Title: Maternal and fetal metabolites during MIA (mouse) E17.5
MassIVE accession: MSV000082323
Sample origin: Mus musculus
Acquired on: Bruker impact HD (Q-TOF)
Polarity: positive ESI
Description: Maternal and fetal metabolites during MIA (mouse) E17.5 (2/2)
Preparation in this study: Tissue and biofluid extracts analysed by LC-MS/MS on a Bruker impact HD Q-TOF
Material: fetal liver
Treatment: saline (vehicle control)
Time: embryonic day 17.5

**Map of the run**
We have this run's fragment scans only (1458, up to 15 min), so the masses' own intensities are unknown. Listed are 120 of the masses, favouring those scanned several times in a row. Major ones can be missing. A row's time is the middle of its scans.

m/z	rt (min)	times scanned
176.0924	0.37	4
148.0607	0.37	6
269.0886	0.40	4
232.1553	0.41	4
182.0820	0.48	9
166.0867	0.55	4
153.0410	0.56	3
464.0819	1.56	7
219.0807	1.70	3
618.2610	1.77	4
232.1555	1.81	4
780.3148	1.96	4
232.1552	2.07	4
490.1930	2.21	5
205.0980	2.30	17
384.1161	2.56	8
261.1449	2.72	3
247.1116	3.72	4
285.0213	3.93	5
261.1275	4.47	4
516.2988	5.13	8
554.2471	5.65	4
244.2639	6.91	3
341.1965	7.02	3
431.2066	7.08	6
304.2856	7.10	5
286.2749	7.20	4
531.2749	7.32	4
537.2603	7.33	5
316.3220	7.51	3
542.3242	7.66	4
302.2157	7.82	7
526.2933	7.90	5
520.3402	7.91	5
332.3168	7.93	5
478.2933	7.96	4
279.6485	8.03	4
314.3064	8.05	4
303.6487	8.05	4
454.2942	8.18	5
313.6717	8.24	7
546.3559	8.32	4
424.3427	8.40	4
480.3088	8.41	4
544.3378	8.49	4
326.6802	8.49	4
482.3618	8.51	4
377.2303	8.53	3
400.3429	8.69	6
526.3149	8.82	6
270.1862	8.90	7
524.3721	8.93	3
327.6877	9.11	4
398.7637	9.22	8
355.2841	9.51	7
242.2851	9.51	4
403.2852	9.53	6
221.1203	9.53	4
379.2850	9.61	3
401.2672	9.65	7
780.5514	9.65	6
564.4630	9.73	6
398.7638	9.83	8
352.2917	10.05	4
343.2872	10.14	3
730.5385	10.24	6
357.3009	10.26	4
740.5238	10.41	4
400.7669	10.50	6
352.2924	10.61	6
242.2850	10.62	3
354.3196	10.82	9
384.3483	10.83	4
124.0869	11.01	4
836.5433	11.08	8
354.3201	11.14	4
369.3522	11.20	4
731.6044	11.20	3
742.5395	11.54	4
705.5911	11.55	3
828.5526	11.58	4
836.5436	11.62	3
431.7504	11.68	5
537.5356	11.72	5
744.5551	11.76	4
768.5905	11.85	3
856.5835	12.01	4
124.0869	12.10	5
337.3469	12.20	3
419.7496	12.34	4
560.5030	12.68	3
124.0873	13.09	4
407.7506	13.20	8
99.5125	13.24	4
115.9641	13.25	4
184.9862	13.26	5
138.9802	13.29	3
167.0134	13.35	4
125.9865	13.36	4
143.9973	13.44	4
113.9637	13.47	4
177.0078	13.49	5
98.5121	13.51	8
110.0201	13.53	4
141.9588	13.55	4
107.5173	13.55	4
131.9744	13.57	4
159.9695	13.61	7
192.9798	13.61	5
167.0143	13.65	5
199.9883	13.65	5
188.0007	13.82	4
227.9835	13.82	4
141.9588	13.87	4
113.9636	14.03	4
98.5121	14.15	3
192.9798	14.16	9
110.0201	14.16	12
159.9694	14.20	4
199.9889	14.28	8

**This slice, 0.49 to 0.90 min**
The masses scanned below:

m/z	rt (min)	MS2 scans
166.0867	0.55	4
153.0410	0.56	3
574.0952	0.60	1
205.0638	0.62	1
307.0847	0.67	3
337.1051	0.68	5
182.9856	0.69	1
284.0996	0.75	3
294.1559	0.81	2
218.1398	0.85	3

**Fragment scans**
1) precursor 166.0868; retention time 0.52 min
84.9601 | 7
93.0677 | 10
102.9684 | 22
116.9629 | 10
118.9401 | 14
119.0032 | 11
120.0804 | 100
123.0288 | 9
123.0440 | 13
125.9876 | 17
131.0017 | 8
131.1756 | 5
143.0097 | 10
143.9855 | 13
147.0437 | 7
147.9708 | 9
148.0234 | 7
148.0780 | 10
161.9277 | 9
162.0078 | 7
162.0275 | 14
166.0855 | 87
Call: Likely formula C9H11NO2 ([M+H]+, ion C9H12NO2+).
Fragment ions: 166.0855 C9H12NO2+ (precursor); 123.0440 C7H7O2+ (loss of C2H5N); 120.0804 C8H10N+ (loss of CH2O2)

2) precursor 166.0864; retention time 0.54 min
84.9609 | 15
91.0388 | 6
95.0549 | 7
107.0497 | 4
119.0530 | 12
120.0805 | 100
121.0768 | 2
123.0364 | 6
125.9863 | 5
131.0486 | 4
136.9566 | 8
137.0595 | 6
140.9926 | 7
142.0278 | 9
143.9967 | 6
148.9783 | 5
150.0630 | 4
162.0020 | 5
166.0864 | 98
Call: Likely formula C9H11NO2 ([M+H]+, ion C9H12NO2+).
Possible structures (probability): Phenylalanine, NC(Cc1ccccc1)C(=O)O as [M+H]+ 0.13; Cinnamic acid, O=C(O)C=Cc1ccccc1 as [M+NH4]+ 0.06; not listed 0.81
Fragment ions: 166.0864 C9H12NO2+ (precursor); 137.0595 C8H9O2+ (loss of CH3N); 131.0486 C9H7O+ (loss of H2O + NH3); 120.0805 C8H10N+ (loss of CH2O2); 107.0497 C7H7O+ (loss of C2H5NO)

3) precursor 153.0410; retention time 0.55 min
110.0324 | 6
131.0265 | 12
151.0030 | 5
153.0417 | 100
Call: Best ion formula, uncertain: C5H5N4O2+.

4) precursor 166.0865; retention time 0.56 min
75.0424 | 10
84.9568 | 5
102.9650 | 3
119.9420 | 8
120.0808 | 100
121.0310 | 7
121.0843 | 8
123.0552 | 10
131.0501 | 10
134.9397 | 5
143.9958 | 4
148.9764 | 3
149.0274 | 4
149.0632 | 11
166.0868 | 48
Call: Likely formula C9H11NO2 ([M+H]+, ion C9H12NO2+).
Possible structures (probability): Phenylalanine, NC(Cc1ccccc1)C(=O)O as [M+H]+ 0.13; Cinnamic acid, O=C(O)C=Cc1ccccc1 as [M+NH4]+ 0.08; not listed 0.79
Fragment ions: 166.0868 C9H12NO2+ (precursor); 131.0501 C9H7O+ (loss of H2O + NH3); 120.0808 C8H10N+ (loss of CH2O2)

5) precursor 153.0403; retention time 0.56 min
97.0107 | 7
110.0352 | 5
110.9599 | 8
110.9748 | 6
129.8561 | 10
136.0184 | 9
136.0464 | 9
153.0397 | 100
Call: Best ion formula, uncertain: C5H5N4O2+.

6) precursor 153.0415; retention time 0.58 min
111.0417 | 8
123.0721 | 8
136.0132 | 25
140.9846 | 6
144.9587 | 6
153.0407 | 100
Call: [M+H]+ of C5H4N4O2; best candidate, uncertain: Oxypurinol, O=c1nc2[nH][nH]cc-2c(=O)[nH]1.
Possible structures for C5H4N4O2 [M+H]+ (probability): Oxypurinol, O=c1nc2[nH][nH]cc-2c(=O)[nH]1 0.63; 5-hydroxy-1H-triazolo[1,5-a]pyrimidin-7-one, O=c1cc(O)nc2cn[nH]n12 0.03; not listed 0.34
Fragment ions: 153.0407 C5H5N4O2+ (precursor); 111.0417 C4H5N3O+•

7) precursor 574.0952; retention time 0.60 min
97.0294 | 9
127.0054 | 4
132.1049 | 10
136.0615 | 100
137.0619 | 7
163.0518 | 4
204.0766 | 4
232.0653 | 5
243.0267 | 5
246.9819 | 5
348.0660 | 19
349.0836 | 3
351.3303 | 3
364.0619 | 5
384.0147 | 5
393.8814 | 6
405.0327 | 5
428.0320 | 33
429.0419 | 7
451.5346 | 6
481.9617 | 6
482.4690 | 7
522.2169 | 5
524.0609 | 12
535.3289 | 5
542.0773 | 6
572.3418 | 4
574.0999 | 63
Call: Likely formula C16H25N5O14P2 ([M+H]+, ion C16H26N5O14P2+). Likely class: Purine nucleotides.
Possible structures for C16H25N5O14P2 [M+H]+ (probability): Nc1ncnc2c1ncn2C1OC(COP(=O)(O)OP(=O)(O)C2OC(CO)C(O)C(O)C2O)C(O)C1O 0.16; CC1OC(OP(=O)(O)OP(=O)(O)OCC2OC(n3cnc4c(N)ncnc43)C(O)C2O)C(O)C(O)C1O 0.15; COP(=O)(OCC1OC(n2cnc3c(N)ncnc32)C(O)C1O)OP(=O)(O)OCC1OC(O)C(O)C1O 0.06; CC(OP(=O)(OCC1OC(n2cnc3c(N)ncnc32)C(O)C1O)OP(=O)(O)O)C(O)C(O)C(O)C=O 0.05; Nc1ncnc2c1ncn2C1OC(COP(=O)(O)OP(=O)(O)OC2OC(CO)C(O)CC2O)C(O)C1O (in silico) 0.03; not listed 0.55
Fragment ions: 574.0999 C16H26N5O14P2+ (precursor); 524.0609 C15H20N5O12P2+; 97.0294 C5H5O2+

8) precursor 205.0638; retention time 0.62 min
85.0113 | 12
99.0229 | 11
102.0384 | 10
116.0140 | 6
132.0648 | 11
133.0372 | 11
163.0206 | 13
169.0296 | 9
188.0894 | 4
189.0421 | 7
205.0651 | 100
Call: The ion is C7H13N2O3S+. A better scan would help confirm this.

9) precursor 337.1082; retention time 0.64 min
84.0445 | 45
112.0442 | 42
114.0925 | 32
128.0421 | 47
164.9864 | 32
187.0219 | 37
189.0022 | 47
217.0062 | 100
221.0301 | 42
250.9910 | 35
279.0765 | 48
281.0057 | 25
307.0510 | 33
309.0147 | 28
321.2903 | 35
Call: Small ions: 114.0925 C6H12NO+, 84.0445 C4H6NO+. Possible markers: 84.0445 (glutamate or glutamine fragment). Formula: undetermined. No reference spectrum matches.

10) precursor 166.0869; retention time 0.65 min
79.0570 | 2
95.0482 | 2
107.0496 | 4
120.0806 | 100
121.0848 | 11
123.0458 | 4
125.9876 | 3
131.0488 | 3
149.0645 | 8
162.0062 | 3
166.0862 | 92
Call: Likely formula C9H11NO2 ([M+H]+, ion C9H12NO2+). A better scan would help confirm this.
Possible structures (probability): Phenylalanine, NC(Cc1ccccc1)C(=O)O as [M+H]+ 0.08; Cinnamic acid, O=C(O)C=Cc1ccccc1 as [M+NH4]+ 0.06; not listed 0.86
Fragment ions: 166.0862 C9H12NO2+ (precursor); 120.0806 C8H10N+ (loss of CH2O2)

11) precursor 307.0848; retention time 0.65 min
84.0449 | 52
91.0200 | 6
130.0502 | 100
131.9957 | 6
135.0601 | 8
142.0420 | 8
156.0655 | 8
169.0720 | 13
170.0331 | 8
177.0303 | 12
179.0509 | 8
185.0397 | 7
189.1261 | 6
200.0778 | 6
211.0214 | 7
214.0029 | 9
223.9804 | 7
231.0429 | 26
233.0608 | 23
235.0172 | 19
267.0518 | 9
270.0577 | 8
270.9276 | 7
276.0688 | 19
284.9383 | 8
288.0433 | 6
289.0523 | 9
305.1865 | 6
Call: Small ions: 84.0449 C4H6NO+. Possible markers: 84.0449 (glutamate or glutamine fragment). Formula: undetermined. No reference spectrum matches.

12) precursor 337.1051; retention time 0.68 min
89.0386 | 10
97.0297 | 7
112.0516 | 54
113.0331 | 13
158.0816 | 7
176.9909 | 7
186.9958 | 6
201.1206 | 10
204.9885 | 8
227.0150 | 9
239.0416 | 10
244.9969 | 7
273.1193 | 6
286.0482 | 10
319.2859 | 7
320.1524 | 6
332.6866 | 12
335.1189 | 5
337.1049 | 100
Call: Small ions: 97.0297 C5H5O2+, 89.0386 C7H5+. Formula: undetermined. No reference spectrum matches.

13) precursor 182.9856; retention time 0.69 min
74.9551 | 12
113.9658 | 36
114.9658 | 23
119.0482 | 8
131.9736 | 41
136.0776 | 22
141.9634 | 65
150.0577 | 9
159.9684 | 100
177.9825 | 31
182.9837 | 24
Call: Likely inorganic or metal-containing ion.

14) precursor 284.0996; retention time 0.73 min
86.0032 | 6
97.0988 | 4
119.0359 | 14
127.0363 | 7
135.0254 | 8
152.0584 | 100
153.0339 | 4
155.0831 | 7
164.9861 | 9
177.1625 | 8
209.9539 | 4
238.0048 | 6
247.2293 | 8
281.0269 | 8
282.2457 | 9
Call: Likely formula C10H13N5O5 ([M+H]+, ion C10H14N5O5+). A better scan would help confirm this.
Fragment ions: 152.0584 C7H8N2O2+•; 119.0359 C5H3N4+ (loss of C5H11NO5)

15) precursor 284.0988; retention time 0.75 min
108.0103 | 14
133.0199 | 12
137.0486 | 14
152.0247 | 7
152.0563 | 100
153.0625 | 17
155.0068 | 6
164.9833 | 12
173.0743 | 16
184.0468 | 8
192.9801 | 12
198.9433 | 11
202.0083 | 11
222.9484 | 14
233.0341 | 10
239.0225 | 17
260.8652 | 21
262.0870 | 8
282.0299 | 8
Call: Likely formula C10H13N5O5 ([M+H]+, ion C10H14N5O5+).

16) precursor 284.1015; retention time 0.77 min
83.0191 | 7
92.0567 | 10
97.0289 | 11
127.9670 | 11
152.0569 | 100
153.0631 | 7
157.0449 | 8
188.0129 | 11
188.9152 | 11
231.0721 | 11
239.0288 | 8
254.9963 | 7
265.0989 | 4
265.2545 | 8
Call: Best ion formula, uncertain: C10H14N5O5+. A better scan would help confirm this.
Fragment ions: 231.0721 C7H11N4O5+ (loss of C3H3N); 152.0569 C5H6N5O+ (loss of C5H8O4); 97.0289 C5H5O2+ (loss of C5H9N5O3)

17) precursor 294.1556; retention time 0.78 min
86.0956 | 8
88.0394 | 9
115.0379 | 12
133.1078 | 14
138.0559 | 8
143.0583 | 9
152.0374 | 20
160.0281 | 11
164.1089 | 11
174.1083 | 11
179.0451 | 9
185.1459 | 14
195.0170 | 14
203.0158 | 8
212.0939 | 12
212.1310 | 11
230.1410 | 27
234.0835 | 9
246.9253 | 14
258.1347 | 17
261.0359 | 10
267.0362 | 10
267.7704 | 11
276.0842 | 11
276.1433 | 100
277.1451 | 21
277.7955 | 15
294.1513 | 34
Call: Likely formula C12H23NO7 ([M+H]+, ion C12H24NO7+). Much of the strong signal is not assigned to this ion.

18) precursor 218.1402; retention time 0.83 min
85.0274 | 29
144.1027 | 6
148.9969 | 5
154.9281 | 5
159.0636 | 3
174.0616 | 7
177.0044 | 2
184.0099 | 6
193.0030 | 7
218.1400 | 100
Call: The ion is C10H20NO4+.
Fragment ions: 218.1400 C10H20NO4+ (precursor); 144.1027 C7H14NO2+ (loss of C3H6O2); 85.0274 C4H5O2+ (loss of C6H15NO2)

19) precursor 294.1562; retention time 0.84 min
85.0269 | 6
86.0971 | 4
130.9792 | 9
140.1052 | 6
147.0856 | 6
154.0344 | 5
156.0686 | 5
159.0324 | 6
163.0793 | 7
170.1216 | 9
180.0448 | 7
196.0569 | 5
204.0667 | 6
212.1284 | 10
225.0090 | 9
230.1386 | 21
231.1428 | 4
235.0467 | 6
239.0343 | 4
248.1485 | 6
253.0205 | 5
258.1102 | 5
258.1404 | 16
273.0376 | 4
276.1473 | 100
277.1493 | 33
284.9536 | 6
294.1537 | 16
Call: Best ion formula, uncertain: C12H24NO7+.

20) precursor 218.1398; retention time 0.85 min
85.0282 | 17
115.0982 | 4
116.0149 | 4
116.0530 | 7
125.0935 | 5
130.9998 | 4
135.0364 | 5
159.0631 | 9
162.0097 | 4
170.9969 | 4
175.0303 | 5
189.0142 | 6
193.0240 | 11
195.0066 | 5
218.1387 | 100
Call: The ion is C10H20NO4+. A better scan would help confirm this.

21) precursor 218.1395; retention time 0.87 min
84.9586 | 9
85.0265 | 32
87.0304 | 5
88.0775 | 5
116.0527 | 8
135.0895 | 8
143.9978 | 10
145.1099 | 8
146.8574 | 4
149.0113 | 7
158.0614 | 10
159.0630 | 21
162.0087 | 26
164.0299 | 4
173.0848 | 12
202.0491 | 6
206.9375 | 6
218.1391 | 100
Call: Best ion formula, uncertain: C10H20NO4+.

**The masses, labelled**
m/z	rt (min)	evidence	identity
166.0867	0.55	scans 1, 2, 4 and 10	probably C9H11NO2 [M+H]+
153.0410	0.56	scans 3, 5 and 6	tentatively Oxypurinol, C5H4N4O2 [M+H]+
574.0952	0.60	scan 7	probably C16H25N5O14P2 [M+H]+
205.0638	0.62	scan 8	probably C7H13N2O3S+
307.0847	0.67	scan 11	no label
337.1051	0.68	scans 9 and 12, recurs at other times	no label (perhaps background, or a peak's tail)
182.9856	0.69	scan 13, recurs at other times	probably an inorganic or metal-containing ion (perhaps background, or a peak's tail)
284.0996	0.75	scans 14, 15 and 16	probably C10H13N5O5 [M+H]+
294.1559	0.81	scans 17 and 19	probably C12H23NO7 [M+H]+ (the spectrum may be mixed)
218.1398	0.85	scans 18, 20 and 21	C10H20NO4+